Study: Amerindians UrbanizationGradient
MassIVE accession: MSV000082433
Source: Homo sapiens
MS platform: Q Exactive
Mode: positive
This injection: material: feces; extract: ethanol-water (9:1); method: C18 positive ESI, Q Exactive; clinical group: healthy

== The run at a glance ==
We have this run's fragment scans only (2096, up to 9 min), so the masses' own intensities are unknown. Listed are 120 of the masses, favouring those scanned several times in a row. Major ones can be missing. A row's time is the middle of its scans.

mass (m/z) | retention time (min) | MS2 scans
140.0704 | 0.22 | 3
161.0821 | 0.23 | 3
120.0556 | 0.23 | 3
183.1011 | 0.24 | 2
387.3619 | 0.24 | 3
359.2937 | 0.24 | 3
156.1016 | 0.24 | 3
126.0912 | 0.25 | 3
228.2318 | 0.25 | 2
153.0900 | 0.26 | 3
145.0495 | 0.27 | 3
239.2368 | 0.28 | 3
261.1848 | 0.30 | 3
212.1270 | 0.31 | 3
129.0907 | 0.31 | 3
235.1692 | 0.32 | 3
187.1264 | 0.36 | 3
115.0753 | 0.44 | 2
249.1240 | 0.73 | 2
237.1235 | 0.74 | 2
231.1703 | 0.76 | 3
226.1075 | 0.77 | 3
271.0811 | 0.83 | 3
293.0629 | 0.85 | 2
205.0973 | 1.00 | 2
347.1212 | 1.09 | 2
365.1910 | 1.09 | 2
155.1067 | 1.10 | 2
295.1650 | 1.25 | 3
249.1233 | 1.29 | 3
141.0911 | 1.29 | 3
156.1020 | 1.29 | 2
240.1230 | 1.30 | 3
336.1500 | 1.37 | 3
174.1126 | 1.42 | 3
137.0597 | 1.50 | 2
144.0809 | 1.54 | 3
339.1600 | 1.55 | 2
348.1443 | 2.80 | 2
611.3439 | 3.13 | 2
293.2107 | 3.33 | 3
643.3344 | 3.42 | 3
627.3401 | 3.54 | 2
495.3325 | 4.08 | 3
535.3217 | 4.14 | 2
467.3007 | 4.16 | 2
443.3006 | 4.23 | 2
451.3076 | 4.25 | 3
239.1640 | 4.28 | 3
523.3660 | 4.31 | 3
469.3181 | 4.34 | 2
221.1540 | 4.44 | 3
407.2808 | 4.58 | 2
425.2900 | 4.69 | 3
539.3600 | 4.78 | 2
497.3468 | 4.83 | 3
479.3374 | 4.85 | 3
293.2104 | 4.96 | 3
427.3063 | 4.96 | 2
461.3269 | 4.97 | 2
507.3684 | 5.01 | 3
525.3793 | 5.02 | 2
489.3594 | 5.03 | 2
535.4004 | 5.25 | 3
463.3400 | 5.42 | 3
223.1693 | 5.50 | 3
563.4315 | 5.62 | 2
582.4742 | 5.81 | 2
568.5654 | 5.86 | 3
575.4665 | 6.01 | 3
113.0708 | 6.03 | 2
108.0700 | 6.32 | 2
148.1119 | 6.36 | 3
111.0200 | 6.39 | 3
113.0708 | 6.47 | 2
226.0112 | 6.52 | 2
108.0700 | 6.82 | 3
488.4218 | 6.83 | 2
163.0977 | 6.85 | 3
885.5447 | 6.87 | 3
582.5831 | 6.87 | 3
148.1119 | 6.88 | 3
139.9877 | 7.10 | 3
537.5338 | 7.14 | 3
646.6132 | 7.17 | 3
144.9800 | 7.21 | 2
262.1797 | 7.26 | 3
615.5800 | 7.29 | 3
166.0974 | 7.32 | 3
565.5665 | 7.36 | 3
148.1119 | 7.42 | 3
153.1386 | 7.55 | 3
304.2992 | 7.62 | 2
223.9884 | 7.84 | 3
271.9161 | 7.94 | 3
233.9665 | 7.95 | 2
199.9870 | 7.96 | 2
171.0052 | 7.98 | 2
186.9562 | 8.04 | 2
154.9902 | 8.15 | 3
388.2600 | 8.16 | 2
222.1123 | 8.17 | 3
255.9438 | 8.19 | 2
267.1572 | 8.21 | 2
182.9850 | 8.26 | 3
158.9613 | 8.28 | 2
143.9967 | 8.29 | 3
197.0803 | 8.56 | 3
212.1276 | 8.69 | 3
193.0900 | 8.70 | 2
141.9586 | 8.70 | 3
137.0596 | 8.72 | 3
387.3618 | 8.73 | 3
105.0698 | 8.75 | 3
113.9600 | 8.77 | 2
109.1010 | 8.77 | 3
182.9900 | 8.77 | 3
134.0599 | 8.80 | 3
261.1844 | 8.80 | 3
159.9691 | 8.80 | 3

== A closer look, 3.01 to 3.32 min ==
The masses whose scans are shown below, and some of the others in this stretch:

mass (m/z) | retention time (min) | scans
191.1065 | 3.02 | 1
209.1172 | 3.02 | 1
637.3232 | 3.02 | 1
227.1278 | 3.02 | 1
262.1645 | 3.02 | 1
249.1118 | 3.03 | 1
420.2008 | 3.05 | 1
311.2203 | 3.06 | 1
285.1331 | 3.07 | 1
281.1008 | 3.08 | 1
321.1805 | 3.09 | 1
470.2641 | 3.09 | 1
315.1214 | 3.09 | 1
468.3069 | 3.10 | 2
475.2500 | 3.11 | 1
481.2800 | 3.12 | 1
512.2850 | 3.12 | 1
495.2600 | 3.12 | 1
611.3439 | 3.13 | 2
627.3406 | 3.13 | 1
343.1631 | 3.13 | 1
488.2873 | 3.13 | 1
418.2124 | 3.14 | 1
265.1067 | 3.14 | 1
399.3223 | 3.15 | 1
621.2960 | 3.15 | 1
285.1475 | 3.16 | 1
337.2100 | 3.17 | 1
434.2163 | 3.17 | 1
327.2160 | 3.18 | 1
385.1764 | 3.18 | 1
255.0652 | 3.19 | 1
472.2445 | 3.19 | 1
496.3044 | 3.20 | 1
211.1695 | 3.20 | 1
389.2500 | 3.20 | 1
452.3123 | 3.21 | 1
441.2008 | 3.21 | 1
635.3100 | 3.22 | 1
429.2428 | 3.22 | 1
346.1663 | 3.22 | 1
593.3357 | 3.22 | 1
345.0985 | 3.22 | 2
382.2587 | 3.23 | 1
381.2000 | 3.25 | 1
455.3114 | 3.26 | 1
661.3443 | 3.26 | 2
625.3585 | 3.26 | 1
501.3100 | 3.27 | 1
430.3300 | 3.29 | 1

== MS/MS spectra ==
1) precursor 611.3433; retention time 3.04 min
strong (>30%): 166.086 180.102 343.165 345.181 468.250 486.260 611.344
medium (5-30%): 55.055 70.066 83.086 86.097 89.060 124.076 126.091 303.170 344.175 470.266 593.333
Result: C33H47N4O7+; most likely C33H46N4O7 as [M+H]+. No structure assigned. (p = 0.86). Likely class: Tetrapyrroles and derivatives.
Peak assignments:
611.344 C33H47N4O7+ (precursor)
593.333 C33H45N4O6+ loss of H2O
486.260 C26H36N3O6+
345.181 C19H25N2O4+
344.175 C22H22N3O+
343.165 C19H23N2O4+
303.170 C17H23N2O3+
180.102 C10H14NO2+
166.086 C9H12NO2+
126.091 C7H12NO+
124.076 C7H10NO+
86.097 C5H12N+
83.086 C6H11+
70.066 C4H8N+
55.055 C4H7+

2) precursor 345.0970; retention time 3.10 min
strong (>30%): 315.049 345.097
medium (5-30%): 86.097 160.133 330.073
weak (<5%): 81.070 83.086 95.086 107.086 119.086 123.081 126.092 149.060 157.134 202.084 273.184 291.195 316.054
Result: By mass alone: 107.086 C8H11+, 95.086 C7H11+, 86.097 C5H12N+, 83.086 C6H11+, 81.070 C6H9+.

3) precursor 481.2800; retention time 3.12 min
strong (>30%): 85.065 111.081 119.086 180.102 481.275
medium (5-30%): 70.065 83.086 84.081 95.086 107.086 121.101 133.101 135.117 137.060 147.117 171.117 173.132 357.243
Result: By mass alone: 173.132 C13H17+, 171.117 C13H15+, 147.117 C11H15+, 135.117 C10H15+, 133.101 C10H13+, 119.086 C9H11+, 107.086 C8H11+, 95.086 C7H11+, 84.081 C5H10N+, 83.086 C6H11+, 70.065 C4H8N+.

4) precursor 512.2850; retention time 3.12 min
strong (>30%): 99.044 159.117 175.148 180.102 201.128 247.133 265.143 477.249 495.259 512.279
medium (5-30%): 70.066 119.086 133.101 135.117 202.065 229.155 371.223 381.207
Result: Neutral losses: NH3 to 495.259, H2O + NH3 to 477.249. Ranked ion formulas (unconfirmed): C26H42NO9+, score 0.68. Assuming C26H42NO9+: assigned product ions: 495.259 C26H39O9+, 477.249 C26H37O8+, 381.207 C24H29O4+, 371.223 C23H31O4+, 265.143 C15H21O4+, 247.133 C15H19O3+, 202.065 C15H8N+, 201.128 C14H17O+, 180.102 C10H14NO2+, 175.148 C13H19+, 159.117 C12H15+, 135.117 C10H15+, 133.101 C10H13+, 119.086 C9H11+, 99.044 C5H7O2+.

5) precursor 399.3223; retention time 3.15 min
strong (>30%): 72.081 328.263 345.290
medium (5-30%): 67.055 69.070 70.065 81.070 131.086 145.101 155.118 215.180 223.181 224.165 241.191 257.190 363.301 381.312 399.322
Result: C22H43N2O4+; most likely C22H42N2O4 as [M+H]+. No structure assigned. (p = 0.97).
Peak assignments:
399.322 C22H43N2O4+ (precursor)
381.312 C22H41N2O3+ loss of H2O
363.301 C22H39N2O2+ loss of 2 H2O
345.290 C22H37N2O+ loss of 3 H2O
328.263 C22H34NO+
241.191 C13H25N2O2+
224.165 C13H22NO2+
223.181 C13H23N2O+
215.180 C16H23+
155.118 C8H15N2O+
145.101 C11H13+
131.086 C10H11+
81.070 C6H9+
72.081 C4H10N+
70.065 C4H8N+
69.070 C5H9+
67.055 C5H7+

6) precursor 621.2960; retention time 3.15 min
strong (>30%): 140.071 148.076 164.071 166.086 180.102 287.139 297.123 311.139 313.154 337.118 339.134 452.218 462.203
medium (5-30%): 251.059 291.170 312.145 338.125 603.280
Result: C33H41N4O8+; most likely C33H40N4O8 as [M+H]+. No structure assigned. (p = 0.97). Likely class: Tetrapyrroles and derivatives.
Peak assignments:
603.280 C33H39N4O7+ loss of H2O
462.203 C26H28N3O5+
452.218 C25H30N3O5+
339.134 C19H19N2O4+
338.125 C16H20NO7+
337.118 C19H17N2O4+
313.154 C18H21N2O3+
312.145 C15H22NO6+
311.139 C18H19N2O3+
297.123 C17H17N2O3+
291.170 C16H23N2O3+
287.139 C16H19N2O3+
180.102 C10H14NO2+
166.086 C9H12NO2+
164.071 C9H10NO2+
148.076 C9H10NO+
140.071 C7H10NO2+

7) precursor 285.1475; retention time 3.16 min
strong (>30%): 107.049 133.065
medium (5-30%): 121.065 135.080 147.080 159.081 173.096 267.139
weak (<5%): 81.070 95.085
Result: The ion is C18H21O3+. (p = 1.00).
Candidates, with the chance of each:
Enterodiol, OCC(Cc1cccc(O)c1)C(CO)Cc1cccc(O)c1 as [M+H-H2O]+: 0.33
Oc1cccc(CC2COCC2Cc2cccc(O)c2)c1 as [M+H]+: 0.21
none of these: 0.46
Peak assignments:
267.139 C18H19O2+ loss of H2O
173.096 C12H13O+
159.081 C11H11O+
147.080 C10H11O+
135.080 C9H11O+
133.065 C9H9O+
121.065 C8H9O+
107.049 C7H7O+

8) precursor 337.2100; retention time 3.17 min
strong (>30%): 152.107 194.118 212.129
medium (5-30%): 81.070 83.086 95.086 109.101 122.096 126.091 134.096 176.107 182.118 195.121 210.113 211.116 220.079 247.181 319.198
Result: C18H29N2O4+; most likely C18H28N2O4 as [M+H]+. No structure assigned. (p = 0.70).
Peak assignments:
247.181 C15H23N2O+ loss of C3H6O3
212.129 C11H18NO3+
210.113 C11H16NO3+
194.118 C11H16NO2+
182.118 C10H16NO2+
176.107 C11H14NO+
152.107 C9H14NO+
134.096 C9H12N+
126.091 C7H12NO+
122.096 C8H12N+
109.101 C8H13+
95.086 C7H11+
83.086 C6H11+
81.070 C6H9+

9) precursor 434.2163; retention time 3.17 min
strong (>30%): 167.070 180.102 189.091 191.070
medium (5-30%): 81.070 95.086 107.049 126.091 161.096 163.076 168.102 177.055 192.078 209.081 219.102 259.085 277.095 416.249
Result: Tentative composition C23H32NO7+. (p = 0.87).
Candidates for C23H28O7 [M+NH4]+, with the chance of each:
Epimagnolin A, COc1ccc(C2OCC3C(c4cc(OC)c(OC)c(OC)c4)OCC23)cc1OC: 0.13
none of these: 0.87
Peak assignments:
277.095 C14H15NO5+•
259.085 C14H13NO4+•
219.102 C13H15O3+
209.081 C11H13O4+
192.078 C11H12O3+•
191.070 C11H11O3+
189.091 C12H13O2+
180.102 C10H14NO2+
177.055 C10H9O3+
168.102 C9H14NO2+
167.070 C9H11O3+
163.076 C10H11O2+
161.096 C11H13O+
126.091 C7H12NO+
107.049 C7H7O+
95.086 C7H11+
81.070 C6H9+

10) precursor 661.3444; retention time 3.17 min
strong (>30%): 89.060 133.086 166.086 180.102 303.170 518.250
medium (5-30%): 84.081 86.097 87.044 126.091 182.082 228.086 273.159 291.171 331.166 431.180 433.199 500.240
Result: Tentative composition C33H49N4O10+. This scan alone may not settle the call. (p = 0.62).
Peak assignments:
518.250 C26H36N3O8+
433.199 C22H29N2O7+
331.166 C18H23N2O4+
303.170 C17H23N2O3+
291.171 C16H23N2O3+
273.159 C16H21N2O2+
228.086 C10H14NO5+
182.082 C9H12NO3+
180.102 C10H14NO2+
166.086 C9H12NO2+
133.086 C6H13O3+
126.091 C7H12NO+
89.060 C4H9O2+
87.044 C4H7O2+
86.097 C5H12N+
84.081 C5H10N+

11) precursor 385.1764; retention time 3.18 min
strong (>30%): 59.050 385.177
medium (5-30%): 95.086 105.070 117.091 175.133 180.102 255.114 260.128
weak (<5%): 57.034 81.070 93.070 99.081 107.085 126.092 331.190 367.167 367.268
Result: Tentative composition C21H30KO4+. (p = 0.70).
Peak assignments:
385.177 C21H30KO4+ (precursor)
367.167 C21H28KO3+ loss of H2O
331.190 C20H27O4+ loss of CH3K
255.114 C15H20KO+
175.133 C9H19O3+
117.091 C6H13O2+
107.085 C8H11+
105.070 C8H9+
99.081 C6H11O+
95.086 C7H11+
93.070 C7H9+
81.070 C6H9+
59.050 C3H7O+
57.034 C3H5O+

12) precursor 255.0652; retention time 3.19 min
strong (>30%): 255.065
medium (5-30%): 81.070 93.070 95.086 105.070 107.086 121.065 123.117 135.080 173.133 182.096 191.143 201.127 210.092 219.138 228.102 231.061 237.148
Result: No confident match or formula.

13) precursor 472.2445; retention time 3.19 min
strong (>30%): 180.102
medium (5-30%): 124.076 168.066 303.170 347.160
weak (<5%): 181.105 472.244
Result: C25H34N3O6+; most likely C25H33N3O6 as [M+H]+. No structure assigned. This scan alone may not settle the call. (p = 0.72).
Peak assignments:
472.244 C25H34N3O6+ (precursor)
347.160 C18H23N2O5+
303.170 C17H23N2O3+
180.102 C10H14NO2+
168.066 C8H10NO3+
124.076 C7H10NO+

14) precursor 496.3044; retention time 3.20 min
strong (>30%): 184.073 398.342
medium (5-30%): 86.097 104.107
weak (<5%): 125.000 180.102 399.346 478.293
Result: Likely the lipid PC 15:0 (C23H46NO8P, [M+H]+). This scan alone may not settle the call. (p = 0.81).
Peak assignments:
478.293 C23H45NO7P+ loss of H2O
184.073 C5H15NO4P+
125.000 C2H6O4P+
104.107 C5H14NO+
86.097 C5H12N+

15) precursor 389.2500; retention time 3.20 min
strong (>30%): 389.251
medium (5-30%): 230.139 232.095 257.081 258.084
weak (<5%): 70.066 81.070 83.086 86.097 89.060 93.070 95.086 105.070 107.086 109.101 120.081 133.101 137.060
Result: By mass alone: 133.101 C10H13+, 120.081 C8H10N+, 109.101 C8H13+, 107.086 C8H11+, 105.070 C8H9+, 95.086 C7H11+, 93.070 C7H9+, 89.060 C4H9O2+, 86.097 C5H12N+, 83.086 C6H11+, 81.070 C6H9+, 70.066 C4H8N+.

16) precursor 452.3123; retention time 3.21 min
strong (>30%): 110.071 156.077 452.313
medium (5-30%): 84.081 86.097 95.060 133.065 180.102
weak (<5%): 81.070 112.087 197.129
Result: Level 3: related to the [M+H-H2O]+ ion of His-CA, CC(CCC(=O)NC(Cc1c[nH]cn1)C(=O)O)C1CCC2C3C(O)CC4CC(O)CCC4(C)C3CC(O)C12C, with -C6H4 (-76.0313 Da). That gives C24H42N3O5+. Treat the relationship as a lead only.
Peak assignments:
452.313 C24H42N3O5+ (precursor)
197.129 C10H17N2O2+
156.077 C6H10N3O2+
112.087 C5H10N3+
110.071 C5H8N3+
95.060 C5H7N2+
81.070 C6H9+

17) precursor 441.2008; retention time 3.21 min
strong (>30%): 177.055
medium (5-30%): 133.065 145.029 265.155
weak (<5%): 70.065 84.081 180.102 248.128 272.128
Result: C24H28N2O6, [M+H]+: Diferuloyl putrescine or an isomer (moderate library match). COc1cc(C=CC(=O)NCCCCNC(=O)C=Cc2ccc(O)c(OC)c2)ccc1O.
Peak assignments:
265.155 C14H21N2O3+
248.128 C14H18NO3+
177.055 C10H9O3+
145.029 C9H5O2+

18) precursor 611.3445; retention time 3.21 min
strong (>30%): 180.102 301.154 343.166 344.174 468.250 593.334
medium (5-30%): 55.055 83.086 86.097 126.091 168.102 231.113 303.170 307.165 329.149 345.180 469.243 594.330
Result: Tentative composition C33H47N4O7+. (p = 0.56).
Peak assignments:
593.334 C33H45N4O6+ loss of H2O
469.243 C25H33N4O5+
468.250 C26H34N3O5+
343.166 C19H23N2O4+
329.149 C18H21N2O4+
307.165 C16H23N2O4+
303.170 C17H23N2O3+
301.154 C17H21N2O3+
231.113 C13H15N2O2+
180.102 C10H14NO2+
168.102 C9H14NO2+
126.091 C7H12NO+
86.097 C5H12N+
83.086 C6H11+
55.055 C4H7+

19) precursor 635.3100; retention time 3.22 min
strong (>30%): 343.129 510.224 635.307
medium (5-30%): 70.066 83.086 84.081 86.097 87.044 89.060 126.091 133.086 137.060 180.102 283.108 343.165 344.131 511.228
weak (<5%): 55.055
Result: C34H43N4O8+; most likely C34H42N4O8 as [M+H]+. No structure assigned. (p = 0.95). Likely class: Tetrapyrroles and derivatives.
Peak assignments:
635.307 C34H43N4O8+ (precursor)
510.224 C27H32N3O7+
343.165 C19H23N2O4+
343.129 C18H19N2O5+
283.108 C16H15N2O3+
180.102 C10H14NO2+
137.060 C8H9O2+
126.091 C7H12NO+
87.044 C4H7O2+
86.097 C5H12N+
84.081 C5H10N+
83.086 C6H11+
70.066 C4H8N+
55.055 C4H7+

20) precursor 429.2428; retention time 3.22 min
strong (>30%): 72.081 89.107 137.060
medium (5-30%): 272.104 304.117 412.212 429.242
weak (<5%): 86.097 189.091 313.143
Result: By mass alone: 89.107 C4H13N2+, 72.081 C4H10N+. Ranked ion formulas (unconfirmed): C21H37N2O5S+, score 0.33.

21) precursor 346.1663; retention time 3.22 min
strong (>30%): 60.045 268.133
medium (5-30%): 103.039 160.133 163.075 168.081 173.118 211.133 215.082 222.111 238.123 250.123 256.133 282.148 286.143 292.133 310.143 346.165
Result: Tentative composition C19H24NO5+. (p = 0.78).
Peak assignments:
346.165 C19H24NO5+ (precursor)
310.143 C19H20NO3+ loss of 2 H2O
292.133 C19H18NO2+ loss of 3 H2O
286.143 C17H20NO3+ loss of C2H4O2
282.148 C18H20NO2+ loss of CH2O2 + H2O
268.133 C17H18NO2+ loss of C2H6O3
256.133 C16H18NO2+ loss of C3H6O3
250.123 C17H16NO+
238.123 C16H16NO+
222.111 C12H16NO3+
211.133 C12H19O3+
173.118 C9H17O3+
168.081 C12H10N+
163.075 C10H11O2+
160.133 C8H18NO2+
103.039 C4H7O3+
60.045 C2H6NO+

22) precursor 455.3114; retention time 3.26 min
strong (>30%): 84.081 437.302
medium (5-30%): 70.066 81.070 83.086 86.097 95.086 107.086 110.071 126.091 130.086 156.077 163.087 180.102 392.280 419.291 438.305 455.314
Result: The ion is C24H43N2O6+. (p = 0.99).
Peak assignments:
455.314 C24H43N2O6+ (precursor)
437.302 C24H41N2O5+ loss of H2O
419.291 C24H39N2O4+ loss of 2 H2O
392.280 C23H38NO4+ loss of CH5NO2
180.102 C10H14NO2+
163.087 C9H11N2O+
130.086 C6H12NO2+
126.091 C7H12NO+
107.086 C8H11+
95.086 C7H11+
86.097 C5H12N+
84.081 C5H10N+
83.086 C6H11+
81.070 C6H9+
70.066 C4H8N+

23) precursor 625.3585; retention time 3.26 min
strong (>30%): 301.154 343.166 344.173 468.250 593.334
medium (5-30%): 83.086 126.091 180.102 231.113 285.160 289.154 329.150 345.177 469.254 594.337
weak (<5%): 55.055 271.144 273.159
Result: C34H49N4O7+; most likely C34H48N4O7 as [M+H]+. No structure assigned. (p = 0.98).
Peak assignments:
593.334 C33H45N4O6+ loss of CH4O
468.250 C26H34N3O5+
343.166 C19H23N2O4+
329.150 C18H21N2O4+
301.154 C17H21N2O3+
289.154 C16H21N2O3+
285.160 C17H21N2O2+
231.113 C13H15N2O2+
180.102 C10H14NO2+
126.091 C7H12NO+
83.086 C6H11+
55.055 C4H7+

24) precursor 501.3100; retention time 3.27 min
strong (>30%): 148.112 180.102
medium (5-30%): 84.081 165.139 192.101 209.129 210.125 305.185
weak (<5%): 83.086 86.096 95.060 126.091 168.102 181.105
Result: By mass alone: 165.139 C10H17N2+, 148.112 C10H14N+, 84.081 C5H10N+. Ranked ion formulas (unconfirmed): C32H41N2O3+, score 0.17.

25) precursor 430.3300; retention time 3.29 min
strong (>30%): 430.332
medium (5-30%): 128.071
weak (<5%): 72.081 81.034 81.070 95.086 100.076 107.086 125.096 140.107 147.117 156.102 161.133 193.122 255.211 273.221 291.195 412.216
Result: The ion is C27H44NO3+. (p = 1.00).
Peak assignments:
430.332 C27H44NO3+ (precursor)
291.195 C18H27O3+
273.221 C19H29O+
255.211 C19H27+
193.122 C12H17O2+
161.133 C12H17+
156.102 C8H14NO2+
147.117 C11H15+
140.107 C8H14NO+
128.071 C6H10NO2+
125.096 C8H13O+
107.086 C8H11+
100.076 C5H10NO+
95.086 C7H11+
81.070 C6H9+
81.034 C5H5O+
72.081 C4H10N+

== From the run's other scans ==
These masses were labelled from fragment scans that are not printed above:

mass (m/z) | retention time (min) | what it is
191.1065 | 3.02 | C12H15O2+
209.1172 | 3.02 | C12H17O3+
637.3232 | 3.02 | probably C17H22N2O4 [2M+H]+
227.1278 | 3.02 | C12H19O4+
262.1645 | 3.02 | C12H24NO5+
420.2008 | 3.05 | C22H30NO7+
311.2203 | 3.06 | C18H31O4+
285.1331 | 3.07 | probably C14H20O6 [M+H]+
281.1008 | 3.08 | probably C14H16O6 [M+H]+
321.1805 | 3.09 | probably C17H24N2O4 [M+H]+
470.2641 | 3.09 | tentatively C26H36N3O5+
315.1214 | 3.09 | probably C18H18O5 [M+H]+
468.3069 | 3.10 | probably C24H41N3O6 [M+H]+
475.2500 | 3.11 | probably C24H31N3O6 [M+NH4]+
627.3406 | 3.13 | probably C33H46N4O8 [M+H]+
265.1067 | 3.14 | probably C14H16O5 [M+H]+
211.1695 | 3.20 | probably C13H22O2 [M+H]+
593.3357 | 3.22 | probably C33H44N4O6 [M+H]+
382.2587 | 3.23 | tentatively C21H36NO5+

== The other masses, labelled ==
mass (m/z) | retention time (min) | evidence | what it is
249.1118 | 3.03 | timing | probably [M+H-2H2O]+ of the molecule that gives 285.1331 (C14H20O6)
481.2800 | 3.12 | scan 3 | no label
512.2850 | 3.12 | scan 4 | no label
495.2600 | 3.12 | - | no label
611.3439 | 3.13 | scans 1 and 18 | probably C33H46N4O7 [M+H]+
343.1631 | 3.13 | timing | probably [M+Na]+ of the molecule that gives 321.1805 (C17H24N2O4)
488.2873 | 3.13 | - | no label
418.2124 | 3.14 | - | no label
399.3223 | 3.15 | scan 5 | probably C22H42N2O4 [M+H]+
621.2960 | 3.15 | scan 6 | probably C33H40N4O8 [M+H]+
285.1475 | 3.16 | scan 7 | C18H21O3+
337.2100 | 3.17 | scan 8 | probably C18H28N2O4 [M+H]+
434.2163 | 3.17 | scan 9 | tentatively C23H32NO7+
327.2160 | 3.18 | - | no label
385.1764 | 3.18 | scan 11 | tentatively C21H30KO4+
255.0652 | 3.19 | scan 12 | no label
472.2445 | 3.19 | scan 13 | probably C25H33N3O6 [M+H]+
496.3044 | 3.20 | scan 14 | likely PC 15:0, C23H46NO8P [M+H]+
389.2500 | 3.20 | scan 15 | no label
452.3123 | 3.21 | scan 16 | C24H42N3O5+
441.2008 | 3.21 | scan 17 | tentatively Diferuloyl putrescine or an isomer, C24H28N2O6 [M+H]+
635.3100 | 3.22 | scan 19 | probably C34H42N4O8 [M+H]+
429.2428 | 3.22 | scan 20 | no label
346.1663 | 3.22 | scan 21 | tentatively C19H24NO5+
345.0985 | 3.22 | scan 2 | no label
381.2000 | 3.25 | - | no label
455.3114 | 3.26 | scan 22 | C24H43N2O6+
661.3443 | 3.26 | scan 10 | tentatively C33H49N4O10+
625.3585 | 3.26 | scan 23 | probably C34H48N4O7 [M+H]+
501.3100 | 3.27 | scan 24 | no label
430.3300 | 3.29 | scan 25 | C27H44NO3+

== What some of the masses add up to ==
- At 3.07 min, 2 masses probably come from one molecule, C14H20O6: 285.1331 [M+H]+ and 249.1118 [M+H-2H2O]+.
- At 3.09 min, 2 masses probably come from one molecule, C17H24N2O4: 321.1805 [M+H]+ and 343.1631 [M+Na]+.